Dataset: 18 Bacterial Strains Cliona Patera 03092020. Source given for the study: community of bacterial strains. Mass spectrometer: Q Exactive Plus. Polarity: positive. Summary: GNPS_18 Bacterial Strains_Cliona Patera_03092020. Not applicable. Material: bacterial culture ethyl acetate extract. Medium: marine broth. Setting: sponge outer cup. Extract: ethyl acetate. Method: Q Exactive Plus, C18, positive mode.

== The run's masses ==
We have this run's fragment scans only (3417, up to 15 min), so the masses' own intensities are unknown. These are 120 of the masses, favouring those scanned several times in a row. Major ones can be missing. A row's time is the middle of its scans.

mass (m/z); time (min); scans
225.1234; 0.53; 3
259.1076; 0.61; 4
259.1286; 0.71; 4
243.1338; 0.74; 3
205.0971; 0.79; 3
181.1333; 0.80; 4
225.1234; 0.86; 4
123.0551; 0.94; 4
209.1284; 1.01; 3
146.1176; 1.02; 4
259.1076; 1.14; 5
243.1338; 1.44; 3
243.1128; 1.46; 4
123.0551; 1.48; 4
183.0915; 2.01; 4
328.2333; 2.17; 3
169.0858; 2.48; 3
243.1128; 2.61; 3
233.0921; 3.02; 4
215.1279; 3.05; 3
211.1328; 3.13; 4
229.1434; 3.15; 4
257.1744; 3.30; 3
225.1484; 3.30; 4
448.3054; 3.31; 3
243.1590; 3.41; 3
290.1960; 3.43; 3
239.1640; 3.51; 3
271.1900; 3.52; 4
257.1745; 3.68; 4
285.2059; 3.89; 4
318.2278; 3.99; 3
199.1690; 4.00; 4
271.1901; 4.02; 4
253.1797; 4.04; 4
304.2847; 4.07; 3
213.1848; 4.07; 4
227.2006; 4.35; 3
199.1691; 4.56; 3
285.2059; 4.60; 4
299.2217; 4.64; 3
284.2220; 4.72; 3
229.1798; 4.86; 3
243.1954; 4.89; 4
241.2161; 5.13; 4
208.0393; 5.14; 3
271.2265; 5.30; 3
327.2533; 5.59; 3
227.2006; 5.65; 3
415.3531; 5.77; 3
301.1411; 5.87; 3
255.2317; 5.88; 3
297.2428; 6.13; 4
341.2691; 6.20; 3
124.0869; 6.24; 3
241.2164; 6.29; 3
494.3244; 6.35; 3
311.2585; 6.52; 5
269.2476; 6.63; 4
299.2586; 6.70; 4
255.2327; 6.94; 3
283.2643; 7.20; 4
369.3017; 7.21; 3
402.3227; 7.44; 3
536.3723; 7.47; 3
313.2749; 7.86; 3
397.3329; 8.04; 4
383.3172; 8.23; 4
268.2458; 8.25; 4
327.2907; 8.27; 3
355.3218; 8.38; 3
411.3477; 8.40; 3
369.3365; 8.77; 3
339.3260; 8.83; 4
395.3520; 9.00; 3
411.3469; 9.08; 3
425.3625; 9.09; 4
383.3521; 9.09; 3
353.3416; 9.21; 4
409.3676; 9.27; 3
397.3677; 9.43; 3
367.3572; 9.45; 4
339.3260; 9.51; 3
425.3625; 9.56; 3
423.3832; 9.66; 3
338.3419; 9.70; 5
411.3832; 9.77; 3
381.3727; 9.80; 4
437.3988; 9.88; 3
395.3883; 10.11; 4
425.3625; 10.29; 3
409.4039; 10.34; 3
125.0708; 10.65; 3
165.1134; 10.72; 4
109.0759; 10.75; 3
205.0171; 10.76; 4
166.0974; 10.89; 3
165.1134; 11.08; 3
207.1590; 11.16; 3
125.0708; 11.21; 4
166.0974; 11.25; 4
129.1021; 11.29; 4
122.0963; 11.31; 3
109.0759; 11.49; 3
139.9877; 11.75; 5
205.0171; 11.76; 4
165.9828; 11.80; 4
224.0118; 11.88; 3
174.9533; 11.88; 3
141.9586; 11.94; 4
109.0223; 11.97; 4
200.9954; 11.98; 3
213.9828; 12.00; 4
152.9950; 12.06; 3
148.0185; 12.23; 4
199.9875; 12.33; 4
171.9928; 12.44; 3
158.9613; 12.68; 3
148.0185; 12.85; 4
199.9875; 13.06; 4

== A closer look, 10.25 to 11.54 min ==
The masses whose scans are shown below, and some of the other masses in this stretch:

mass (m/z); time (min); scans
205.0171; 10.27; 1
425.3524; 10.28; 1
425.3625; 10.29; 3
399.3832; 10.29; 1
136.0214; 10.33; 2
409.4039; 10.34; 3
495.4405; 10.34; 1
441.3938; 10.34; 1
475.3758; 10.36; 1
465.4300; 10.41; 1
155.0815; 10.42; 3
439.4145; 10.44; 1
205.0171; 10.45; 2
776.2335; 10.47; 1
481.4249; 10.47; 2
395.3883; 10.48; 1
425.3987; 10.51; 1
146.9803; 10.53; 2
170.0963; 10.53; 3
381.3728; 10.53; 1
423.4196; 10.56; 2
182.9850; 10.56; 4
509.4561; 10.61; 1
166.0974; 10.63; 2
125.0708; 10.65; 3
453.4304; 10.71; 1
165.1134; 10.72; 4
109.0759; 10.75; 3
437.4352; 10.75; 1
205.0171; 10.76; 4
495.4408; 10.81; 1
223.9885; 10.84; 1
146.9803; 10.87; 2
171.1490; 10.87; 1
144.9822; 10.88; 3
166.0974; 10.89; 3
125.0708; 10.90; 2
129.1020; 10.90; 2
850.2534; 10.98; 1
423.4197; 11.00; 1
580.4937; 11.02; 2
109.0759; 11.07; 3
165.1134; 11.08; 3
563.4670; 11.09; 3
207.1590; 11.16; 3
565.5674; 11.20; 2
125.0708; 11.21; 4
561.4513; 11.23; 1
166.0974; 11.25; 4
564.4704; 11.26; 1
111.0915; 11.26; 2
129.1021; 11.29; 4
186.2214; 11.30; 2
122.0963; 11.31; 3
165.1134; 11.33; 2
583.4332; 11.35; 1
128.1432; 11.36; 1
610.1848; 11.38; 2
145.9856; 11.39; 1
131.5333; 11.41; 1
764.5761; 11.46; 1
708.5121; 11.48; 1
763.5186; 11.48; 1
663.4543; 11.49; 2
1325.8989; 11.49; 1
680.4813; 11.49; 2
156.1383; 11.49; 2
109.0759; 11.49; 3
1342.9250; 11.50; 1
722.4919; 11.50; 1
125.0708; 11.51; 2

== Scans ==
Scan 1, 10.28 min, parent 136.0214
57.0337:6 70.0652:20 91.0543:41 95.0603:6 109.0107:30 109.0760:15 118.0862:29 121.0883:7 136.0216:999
Best ion formula, uncertain: C7H6NS+.

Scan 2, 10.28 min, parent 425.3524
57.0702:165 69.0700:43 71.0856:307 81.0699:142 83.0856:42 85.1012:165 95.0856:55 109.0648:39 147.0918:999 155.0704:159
Candidate ion formulas, none certain: C28H45N2O+ 0.30. Fragments with one fitting formula: 147.0918 C9H11N2+, 95.0856 C7H11+, 85.1012 C6H13+, 81.0699 C6H9+, 71.0856 C5H11+, 57.0702 C4H9+.

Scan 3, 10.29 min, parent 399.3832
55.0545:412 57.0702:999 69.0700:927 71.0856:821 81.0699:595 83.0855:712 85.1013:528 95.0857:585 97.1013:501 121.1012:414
Ion C25H51O3+, likely [M+H]+ of C25H50O3; structure open.
Chance of each structure for C25H50O3 [M+H]+: methyl 16-hydroxytetracosanoate, CCCCCCCCC(O)CCCCCCCCCCCCCCC(=O)OC (0.05); methyl 13-hydroxytetracosanoate, CCCCCCCCCCCC(O)CCCCCCCCCCCC(=O)OC (0.04); methyl 15-hydroxytetracosanoate, CCCCCCCCCC(O)CCCCCCCCCCCCCC(=O)OC (0.03); methyl 10-hydroxytetracosanoate, CCCCCCCCCCCCCCC(O)CCCCCCCCC(=O)OC (0.03); not listed (0.85)
Peak formulas, by exact mass: 55.0545: C4H7+; 57.0702: C4H9+; 69.0700: C5H9+; 71.0856: C5H11+; 81.0699: C6H9+; 83.0855: C6H11+; 85.1013: C6H13+; 95.0857: C7H11+; 97.1013: C7H13+; 121.1012: C9H13+

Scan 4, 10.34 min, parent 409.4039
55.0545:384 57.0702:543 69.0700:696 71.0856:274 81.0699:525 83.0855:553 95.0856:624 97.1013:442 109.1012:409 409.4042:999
Ion C27H53O2+, likely [M+H]+ of C27H52O2; structure open.
Peak formulas, by exact mass: 55.0545: C4H7+; 57.0702: C4H9+; 69.0700: C5H9+; 71.0856: C5H11+; 81.0699: C6H9+; 83.0855: C6H11+; 95.0856: C7H11+; 97.1013: C7H13+; 109.1012: C8H13+; 409.4042: precursor

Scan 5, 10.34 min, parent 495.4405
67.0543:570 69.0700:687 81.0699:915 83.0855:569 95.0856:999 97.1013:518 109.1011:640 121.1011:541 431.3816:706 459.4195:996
Composition C31H59O4+; not identified further.
Peak formulas, by exact mass: 67.0543: C5H7+; 69.0700: C5H9+; 81.0699: C6H9+; 83.0855: C6H11+; 95.0856: C7H11+; 97.1013: C7H13+; 109.1011: C8H13+; 121.1011: C9H13+; 459.4195: C31H55O2+ (2 H2O lost)

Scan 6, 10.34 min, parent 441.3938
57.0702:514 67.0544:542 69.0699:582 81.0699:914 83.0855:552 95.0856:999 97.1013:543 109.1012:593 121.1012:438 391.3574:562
Ion C27H53O4+, likely [M+H]+ of C27H52O4; structure open.
Peak formulas, by exact mass: 57.0702: C4H9+; 67.0544: C5H7+; 69.0699: C5H9+; 81.0699: C6H9+; 83.0855: C6H11+; 95.0856: C7H11+; 97.1013: C7H13+; 109.1012: C8H13+; 121.1012: C9H13+; 391.3574: C26H47O2+

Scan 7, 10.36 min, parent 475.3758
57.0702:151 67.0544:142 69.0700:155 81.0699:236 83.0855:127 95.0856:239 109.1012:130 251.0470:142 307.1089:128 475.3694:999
Candidate ion formulas, none certain: C30H51O4+ 0.16. Fragments with one fitting formula: 109.1012 C8H13+, 95.0856 C7H11+, 83.0855 C6H11+, 81.0699 C6H9+, 69.0700 C5H9+, 67.0544 C5H7+, 57.0702 C4H9+.

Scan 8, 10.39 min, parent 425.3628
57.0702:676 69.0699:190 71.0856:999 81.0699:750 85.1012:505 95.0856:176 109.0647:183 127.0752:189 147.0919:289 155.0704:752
Ion C26H49O4+, likely [M+H]+ of C26H48O4; structure open.
Chance of each structure for C26H48O4 [M+H]+: DINCH, CC(C)CCCCCCOC(=O)C1CCCCC1C(=O)OCCCCCCC(C)C (0.22); CC(C)CCCCCCCCCCCCCCCOC(=O)C1CCCCC1C(=O)O (0.10); not listed (0.68)
Peak formulas, by exact mass: 57.0702: C4H9+; 69.0699: C5H9+; 71.0856: C5H11+; 81.0699: C6H9+; 85.1012: C6H13+; 95.0856: C7H11+; 109.0647: C7H9O+; 127.0752: C7H11O2+; 155.0704: C8H11O3+

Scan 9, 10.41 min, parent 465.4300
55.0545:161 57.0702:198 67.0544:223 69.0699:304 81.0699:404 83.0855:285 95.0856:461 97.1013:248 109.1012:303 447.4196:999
Composition C30H57O3+; not identified further.
Peak formulas, by exact mass: 55.0545: C4H7+; 57.0702: C4H9+; 67.0544: C5H7+; 69.0699: C5H9+; 81.0699: C6H9+; 83.0855: C6H11+; 95.0856: C7H11+; 97.1013: C7H13+; 109.1012: C8H13+; 447.4196: C30H55O2+ (H2O lost)

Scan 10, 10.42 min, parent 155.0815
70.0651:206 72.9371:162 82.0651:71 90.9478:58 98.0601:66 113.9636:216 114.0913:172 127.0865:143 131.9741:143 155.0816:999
Composition C7H11N2O2+; not identified further.

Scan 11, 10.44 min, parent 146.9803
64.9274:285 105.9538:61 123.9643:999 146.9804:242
Reads as magnesium adduct ion (MgC2H4N2O2Cl+).

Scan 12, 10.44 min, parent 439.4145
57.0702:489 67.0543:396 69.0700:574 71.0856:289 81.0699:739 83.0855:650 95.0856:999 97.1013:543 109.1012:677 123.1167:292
Ion C28H55O3+, likely [M+H]+ of C28H54O3; structure open.
Peak formulas, by exact mass: 57.0702: C4H9+; 67.0543: C5H7+; 69.0700: C5H9+; 71.0856: C5H11+; 81.0699: C6H9+; 83.0855: C6H11+; 95.0856: C7H11+; 97.1013: C7H13+; 109.1012: C8H13+; 123.1167: C9H15+

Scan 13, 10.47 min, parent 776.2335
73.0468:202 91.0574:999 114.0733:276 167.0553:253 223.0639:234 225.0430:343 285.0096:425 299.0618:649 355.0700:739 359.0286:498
Likely siloxane background ion.

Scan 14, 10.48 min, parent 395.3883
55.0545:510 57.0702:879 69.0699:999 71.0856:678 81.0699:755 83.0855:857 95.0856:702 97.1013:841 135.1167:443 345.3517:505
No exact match. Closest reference: FA 22:1 ([M+H]+ 339.3258), shifted by +56.0626 (+C4H8). Ion C26H51O2+, neutral C26H50O2. Suggests C4H8 more (longer chain).
Peak formulas, by exact mass: 55.0545: C4H7+; 57.0702: C4H9+; 69.0699: C5H9+; 71.0856: C5H11+; 81.0699: C6H9+; 83.0855: C6H11+; 95.0856: C7H11+; 97.1013: C7H13+; 135.1167: C10H15+

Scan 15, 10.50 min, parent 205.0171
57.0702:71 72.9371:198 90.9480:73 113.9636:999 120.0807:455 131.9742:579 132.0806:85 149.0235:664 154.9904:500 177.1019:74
No annotation.

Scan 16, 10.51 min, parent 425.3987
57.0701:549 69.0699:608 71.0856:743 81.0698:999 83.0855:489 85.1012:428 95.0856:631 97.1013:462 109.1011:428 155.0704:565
Ion C27H53O3+, likely [M+H]+ of C27H52O3; structure open.
Peak formulas, by exact mass: 57.0701: C4H9+; 69.0699: C5H9+; 71.0856: C5H11+; 81.0698: C6H9+; 83.0855: C6H11+; 85.1012: C6H13+; 95.0856: C7H11+; 97.1013: C7H13+; 109.1011: C8H13+

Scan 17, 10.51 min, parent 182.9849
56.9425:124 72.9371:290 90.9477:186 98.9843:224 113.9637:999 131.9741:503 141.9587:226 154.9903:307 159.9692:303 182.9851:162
Likely inorganic or metal-containing ion.

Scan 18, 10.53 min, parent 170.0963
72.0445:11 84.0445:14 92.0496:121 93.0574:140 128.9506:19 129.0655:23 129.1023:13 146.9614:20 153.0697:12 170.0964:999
Composition C12H12N+; not identified further. Likely class: Benzene and substituted derivatives.
Peak formulas, by exact mass: 92.0496: C6H6N+ (C6H6 lost); 93.0574: C6H7N+•; 153.0697: C12H9+ (NH3 lost); 170.0964: precursor

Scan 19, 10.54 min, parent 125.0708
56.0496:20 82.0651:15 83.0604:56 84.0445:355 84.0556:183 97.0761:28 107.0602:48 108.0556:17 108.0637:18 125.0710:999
Composition C6H9N2O+; not identified further. Likely class: Diazines.
Peak formulas, by exact mass: 56.0496: C3H6N+ (C3H3NO lost); 82.0651: C5H8N+ (HNCO lost); 83.0604: C4H7N2+ (C2H2O lost); 84.0445: C4H6NO+ (C2H3N lost); 97.0761: C5H9N2+ (CO lost); 107.0602: C6H7N2+ (H2O lost); 125.0710: precursor

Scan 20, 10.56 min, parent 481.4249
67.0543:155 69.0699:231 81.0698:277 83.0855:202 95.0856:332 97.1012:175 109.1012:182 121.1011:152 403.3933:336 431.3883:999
A weak lead: FA 29:2;O2 methyl ester, C30H56O4, [M+H]+.
Peak formulas, by exact mass: 67.0543: C5H7+; 69.0699: C5H9+; 81.0698: C6H9+; 83.0855: C6H11+; 95.0856: C7H11+; 97.1012: C7H13+; 109.1012: C8H13+; 121.1011: C9H13+; 403.3933: C28H51O+ (C2H6O3 lost); 431.3883: C29H51O2+

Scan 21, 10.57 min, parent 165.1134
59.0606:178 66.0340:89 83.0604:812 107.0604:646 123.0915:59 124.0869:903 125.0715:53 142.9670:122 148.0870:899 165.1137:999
Composition C8H13N4+; not identified further.
Peak formulas, by exact mass: 59.0606: C2H7N2+; 66.0340: C4H4N+ (C4H9N3 lost); 83.0604: C4H7N2+ (C4H6N2 lost); 107.0604: C6H7N2+ (C2H6N2 lost); 123.0915: C7H11N2+ (CH2N2 lost); 124.0869: C6H10N3+ (C2H3N lost); 148.0870: C8H10N3+ (NH3 lost); 165.1137: precursor

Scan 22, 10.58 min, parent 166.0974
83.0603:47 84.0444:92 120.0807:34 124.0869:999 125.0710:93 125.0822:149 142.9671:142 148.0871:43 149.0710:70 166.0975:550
Ion C8H12N3O+, likely [M+H]+ of C8H11N3O; structure open.
Chance of each structure for C8H11N3O [M+H]+: N-(2,5-dimethylpyrimidin-4-yl)acetamide, CC(=O)Nc1nc(C)ncc1C (in silico) (0.09); CC(=O)Nc1cnc(C)nc1C (in silico) (0.04); CC(=O)Nc1nc(C)cnc1C (in silico) (0.04); not listed (0.83)
Peak formulas, by exact mass: 83.0603: C4H7N2+ (C4H5NO lost); 84.0444: C4H6NO+ (C4H6N2 lost); 124.0869: C6H10N3+ (C2H2O lost); 125.0710: C6H9N2O+ (C2H3N lost); 148.0871: C8H10N3+ (H2O lost); 149.0710: C8H9N2O+ (NH3 lost); 166.0975: precursor

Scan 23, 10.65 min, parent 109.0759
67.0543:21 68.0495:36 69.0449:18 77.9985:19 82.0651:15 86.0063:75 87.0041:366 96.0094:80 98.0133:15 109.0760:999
Ion C6H9N2+, likely [M+H]+ of C6H8N2; structure open.

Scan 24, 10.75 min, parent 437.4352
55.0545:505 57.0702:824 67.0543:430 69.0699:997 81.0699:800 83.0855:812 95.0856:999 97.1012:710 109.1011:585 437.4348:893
Composition C29H57O2+; not identified further. A better scan would help confirm this.
Peak formulas, by exact mass: 55.0545: C4H7+; 57.0702: C4H9+; 67.0543: C5H7+; 69.0699: C5H9+; 81.0699: C6H9+; 83.0855: C6H11+; 95.0856: C7H11+; 97.1012: C7H13+; 109.1011: C8H13+; 437.4348: precursor

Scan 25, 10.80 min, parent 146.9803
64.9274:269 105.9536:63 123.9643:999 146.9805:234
Reads as magnesium adduct ion (MgC2H4N2O2Cl+).

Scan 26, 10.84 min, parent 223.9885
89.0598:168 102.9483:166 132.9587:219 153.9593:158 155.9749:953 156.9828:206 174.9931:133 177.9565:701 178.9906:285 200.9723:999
Likely inorganic or metal-containing ion.

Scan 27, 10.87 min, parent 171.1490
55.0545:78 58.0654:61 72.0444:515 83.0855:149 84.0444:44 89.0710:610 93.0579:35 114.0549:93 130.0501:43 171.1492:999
Ion C9H19N2O+, likely [M+H]+ of C9H18N2O; structure open.
Chance of each structure for C9H18N2O [M+H]+: 3-Cyclohexyl-1,1-dimethylurea, CN(C)C(=O)NC1CCCCC1 (0.32); not listed (0.68)
Peak formulas, by exact mass: 55.0545: C4H7+; 58.0654: C3H8N+; 72.0444: C3H6NO+ (C6H13N lost); 83.0855: C6H11+ (C3H8N2O lost); 84.0444: C4H6NO+ (C5H13N lost); 89.0710: C3H9N2O+ (C6H10 lost); 171.1492: precursor

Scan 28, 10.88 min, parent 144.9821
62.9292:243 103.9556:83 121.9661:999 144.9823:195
Likely inorganic or metal-containing ion.

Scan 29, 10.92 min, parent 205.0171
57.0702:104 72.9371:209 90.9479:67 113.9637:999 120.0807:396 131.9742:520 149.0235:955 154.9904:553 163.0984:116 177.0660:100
No confident match or formula.

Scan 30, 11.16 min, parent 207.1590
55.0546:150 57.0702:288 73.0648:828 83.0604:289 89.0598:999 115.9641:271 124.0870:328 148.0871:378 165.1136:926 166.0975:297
Likely Triethylene glycol monobutyl ether, CCCCOCCOCCOCCO (C10H22O4, [M+H]+).
Chance of each structure for C10H22O4 [M+H]+: Triethylene glycol monobutyl ether, CCCCOCCOCCOCCO (0.71); not listed (0.29)
Peak formulas, by exact mass: 55.0546: C4H7+; 57.0702: C4H9+ (piece *CCCC); 73.0648: C4H9O+ (piece *OCCCC); 89.0598: C4H9O2+ (piece *CCOCCO)

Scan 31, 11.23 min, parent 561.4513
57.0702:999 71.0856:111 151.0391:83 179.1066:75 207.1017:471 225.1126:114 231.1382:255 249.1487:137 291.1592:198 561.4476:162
Ion C35H61O5+, likely [M+H]+ of C35H60O5; structure open.
Peak formulas, by exact mass: 57.0702: C4H9+; 71.0856: C5H11+; 151.0391: C8H7O3+; 179.1066: C11H15O2+; 207.1017: C12H15O3+; 225.1126: C12H17O4+; 231.1382: C15H19O2+; 249.1487: C15H21O3+; 291.1592: C17H23O4+; 561.4476: precursor

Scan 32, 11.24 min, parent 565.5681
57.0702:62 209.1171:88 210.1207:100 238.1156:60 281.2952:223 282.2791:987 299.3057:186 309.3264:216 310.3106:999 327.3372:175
[M+H]+ of C36H72N2O2; probably N-[2-(hexadecanoylamino)ethyl]octadecanamide, CCCCCCCCCCCCCCCCCC(=O)NCCNC(=O)CCCCCCCCCCCCCCC or a near isomer.
Peak formulas, by exact mass: 57.0702: C4H9+; 281.2952: C18H37N2+; 282.2791: C18H36NO+; 299.3057: C18H39N2O+; 309.3264: C20H41N2+; 310.3106: C20H40NO+; 327.3372: C20H43N2O+

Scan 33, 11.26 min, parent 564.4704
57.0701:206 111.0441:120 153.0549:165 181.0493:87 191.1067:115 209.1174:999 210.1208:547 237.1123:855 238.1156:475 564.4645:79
Composition C35H63O5+; not identified further. The selected precursor is its M+1 isotope peak.

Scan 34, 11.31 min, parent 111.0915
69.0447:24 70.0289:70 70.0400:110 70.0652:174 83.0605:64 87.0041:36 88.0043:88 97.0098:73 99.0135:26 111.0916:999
Best ion formula, uncertain: C6H11N2+.

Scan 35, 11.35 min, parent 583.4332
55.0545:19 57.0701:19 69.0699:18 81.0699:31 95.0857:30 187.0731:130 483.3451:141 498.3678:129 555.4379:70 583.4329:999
Candidate ion formulas, none certain: C30H64O8P+ 0.22. Losses from the precursor: CO to 555.4379. Fragments with one fitting formula: 95.0857 C7H11+, 81.0699 C6H9+, 69.0699 C5H9+, 57.0701 C4H9+, 55.0545 C4H7+.

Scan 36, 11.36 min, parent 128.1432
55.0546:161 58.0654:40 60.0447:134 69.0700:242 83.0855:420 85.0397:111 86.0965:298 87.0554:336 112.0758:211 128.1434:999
Ion C8H18N+, likely [M+H]+ of C8H17N; structure open.
Peak formulas, by exact mass: 55.0546: C4H7+ (C4H11N lost); 58.0654: C3H8N+ (C5H10 lost); 69.0700: C5H9+ (C3H9N lost); 83.0855: C6H11+ (C2H7N lost); 86.0965: C5H12N+ (C3H6 lost); 128.1434: precursor

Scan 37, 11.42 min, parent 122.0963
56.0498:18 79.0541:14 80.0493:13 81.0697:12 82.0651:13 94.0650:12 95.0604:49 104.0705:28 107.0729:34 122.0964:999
Ion C8H12N+, likely [M+H]+ of C8H11N; structure open.
Chance of each structure for C8H11N [M+H]+: 2,4,6-Trimethylpyridine, Cc1cc(C)nc(C)c1 (0.19); 5-Ethyl-2-methylpyridine, CCc1ccc(C)nc1 (0.04); not listed (0.77)
Peak formulas, by exact mass: 56.0498: C3H6N+ (C5H6 lost); 79.0541: C6H7+ (C2H5N lost); 80.0493: C5H6N+ (C3H6 lost); 81.0697: C6H9+ (C2H3N lost); 82.0651: C5H8N+ (C3H4 lost); 94.0650: C6H8N+ (C2H4 lost); 107.0729: C7H9N+•; 122.0964: precursor

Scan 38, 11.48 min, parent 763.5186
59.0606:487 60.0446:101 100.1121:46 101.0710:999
Fragments with one fitting formula: 101.0710 C4H9N2O+, 60.0446 C2H6NO+, 59.0606 C2H7N2+.

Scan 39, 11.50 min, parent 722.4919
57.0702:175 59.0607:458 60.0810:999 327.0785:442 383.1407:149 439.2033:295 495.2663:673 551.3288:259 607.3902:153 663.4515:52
Fragments with one fitting formula: 60.0810 C3H10N+, 59.0607 C2H7N2+, 57.0702 C4H9+.

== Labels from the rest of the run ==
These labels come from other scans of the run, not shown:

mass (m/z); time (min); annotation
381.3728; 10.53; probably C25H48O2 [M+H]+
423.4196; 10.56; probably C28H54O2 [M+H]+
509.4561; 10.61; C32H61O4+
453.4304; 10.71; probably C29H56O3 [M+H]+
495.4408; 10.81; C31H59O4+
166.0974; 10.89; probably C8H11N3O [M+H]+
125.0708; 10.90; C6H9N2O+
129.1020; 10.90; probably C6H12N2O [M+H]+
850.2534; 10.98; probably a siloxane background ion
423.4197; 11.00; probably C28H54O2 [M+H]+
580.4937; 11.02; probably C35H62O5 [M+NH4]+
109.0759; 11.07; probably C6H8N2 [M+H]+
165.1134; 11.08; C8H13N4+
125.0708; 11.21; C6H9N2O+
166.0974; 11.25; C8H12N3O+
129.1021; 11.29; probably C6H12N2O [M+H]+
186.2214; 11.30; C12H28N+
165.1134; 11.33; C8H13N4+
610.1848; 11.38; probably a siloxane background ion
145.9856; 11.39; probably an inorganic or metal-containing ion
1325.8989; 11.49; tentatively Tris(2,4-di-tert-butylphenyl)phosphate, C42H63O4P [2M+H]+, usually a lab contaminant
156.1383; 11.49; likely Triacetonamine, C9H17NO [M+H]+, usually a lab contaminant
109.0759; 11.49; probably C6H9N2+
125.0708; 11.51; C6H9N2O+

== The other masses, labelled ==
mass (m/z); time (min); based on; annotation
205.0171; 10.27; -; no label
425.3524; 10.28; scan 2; no label
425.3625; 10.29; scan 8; probably C26H48O4 [M+H]+
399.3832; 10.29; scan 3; probably C25H50O3 [M+H]+
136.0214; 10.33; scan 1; tentatively C7H6NS+
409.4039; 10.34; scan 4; probably C27H52O2 [M+H]+
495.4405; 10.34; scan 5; C31H59O4+
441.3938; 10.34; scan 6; probably C27H52O4 [M+H]+
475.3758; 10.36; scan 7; no label
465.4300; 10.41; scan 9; C30H57O3+
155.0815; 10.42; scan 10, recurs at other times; probably C7H11N2O2+ (perhaps background, or a peak's tail)
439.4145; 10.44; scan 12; probably C28H54O3 [M+H]+
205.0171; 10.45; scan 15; no label
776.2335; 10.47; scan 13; probably a siloxane background ion
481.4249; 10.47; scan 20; tentatively FA 29:2;O2 methyl ester, C30H56O4 [M+H]+
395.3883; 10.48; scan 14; probably C26H50O2 [M+H]+
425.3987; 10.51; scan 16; probably C27H52O3 [M+H]+
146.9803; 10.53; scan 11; probably a magnesium adduct ion
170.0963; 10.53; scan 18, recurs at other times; C12H12N+ (perhaps background, or a peak's tail)
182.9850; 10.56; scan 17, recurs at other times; probably an inorganic or metal-containing ion (perhaps background, or a peak's tail)
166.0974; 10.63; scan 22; probably C8H11N3O [M+H]+
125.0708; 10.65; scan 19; C6H9N2O+
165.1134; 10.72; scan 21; C8H13N4+
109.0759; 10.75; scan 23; probably C6H8N2 [M+H]+
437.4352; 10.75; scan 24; probably C29H57O2+
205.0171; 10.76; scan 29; no label
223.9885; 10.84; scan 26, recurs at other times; probably an inorganic or metal-containing ion (perhaps background, or a peak's tail)
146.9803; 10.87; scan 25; probably a magnesium adduct ion
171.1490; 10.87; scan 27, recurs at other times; probably C9H18N2O [M+H]+ (perhaps background, or a peak's tail)
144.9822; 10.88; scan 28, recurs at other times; probably an inorganic or metal-containing ion (perhaps background, or a peak's tail)
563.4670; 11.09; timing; probably [M+H]+ of the molecule that gives 580.4937 (C35H62O5)
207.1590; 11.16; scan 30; likely Triethylene glycol monobutyl ether, C10H22O4 [M+H]+, usually a lab contaminant
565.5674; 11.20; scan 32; likely N-[2-(hexadecanoylamino)ethyl]octadecanamide or an isomer, C36H72N2O2 [M+H]+, usually a lab contaminant
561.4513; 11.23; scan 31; probably C35H60O5 [M+H]+
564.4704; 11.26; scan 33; perhaps an isotope peak of C35H63O5+
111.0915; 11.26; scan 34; tentatively C6H11N2+
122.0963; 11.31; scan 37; probably C8H11N [M+H]+
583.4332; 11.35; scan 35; no label
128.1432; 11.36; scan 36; probably C8H17N [M+H]+
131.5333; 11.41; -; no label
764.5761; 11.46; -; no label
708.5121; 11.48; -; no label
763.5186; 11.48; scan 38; no label
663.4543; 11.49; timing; probably [M+H]+ of the molecule that gives 1325.8989 (tentatively Tris(2,4-di-tert-butylphenyl)phosphate), usually a lab contaminant
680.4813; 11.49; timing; probably [M+NH4]+ of the molecule that gives 1325.8989 (tentatively Tris(2,4-di-tert-butylphenyl)phosphate), usually a lab contaminant
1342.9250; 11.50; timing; probably [2M+NH4]+ of the molecule that gives 1325.8989 (tentatively Tris(2,4-di-tert-butylphenyl)phosphate), usually a lab contaminant
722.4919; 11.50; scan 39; no label

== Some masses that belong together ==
- At 11.02 min, 2 masses probably come from one molecule, C35H62O5: 580.4937 [M+NH4]+ and 563.4670 [M+H]+.
- At 11.49 min, 4 masses probably come from one molecule, tentatively Tris(2,4-di-tert-butylphenyl)phosphate (C42H63O4P), usually a lab contaminant: 1325.8989 [2M+H]+, 663.4543 [M+H]+, 680.4813 [M+NH4]+ and 1342.9250 [2M+NH4]+.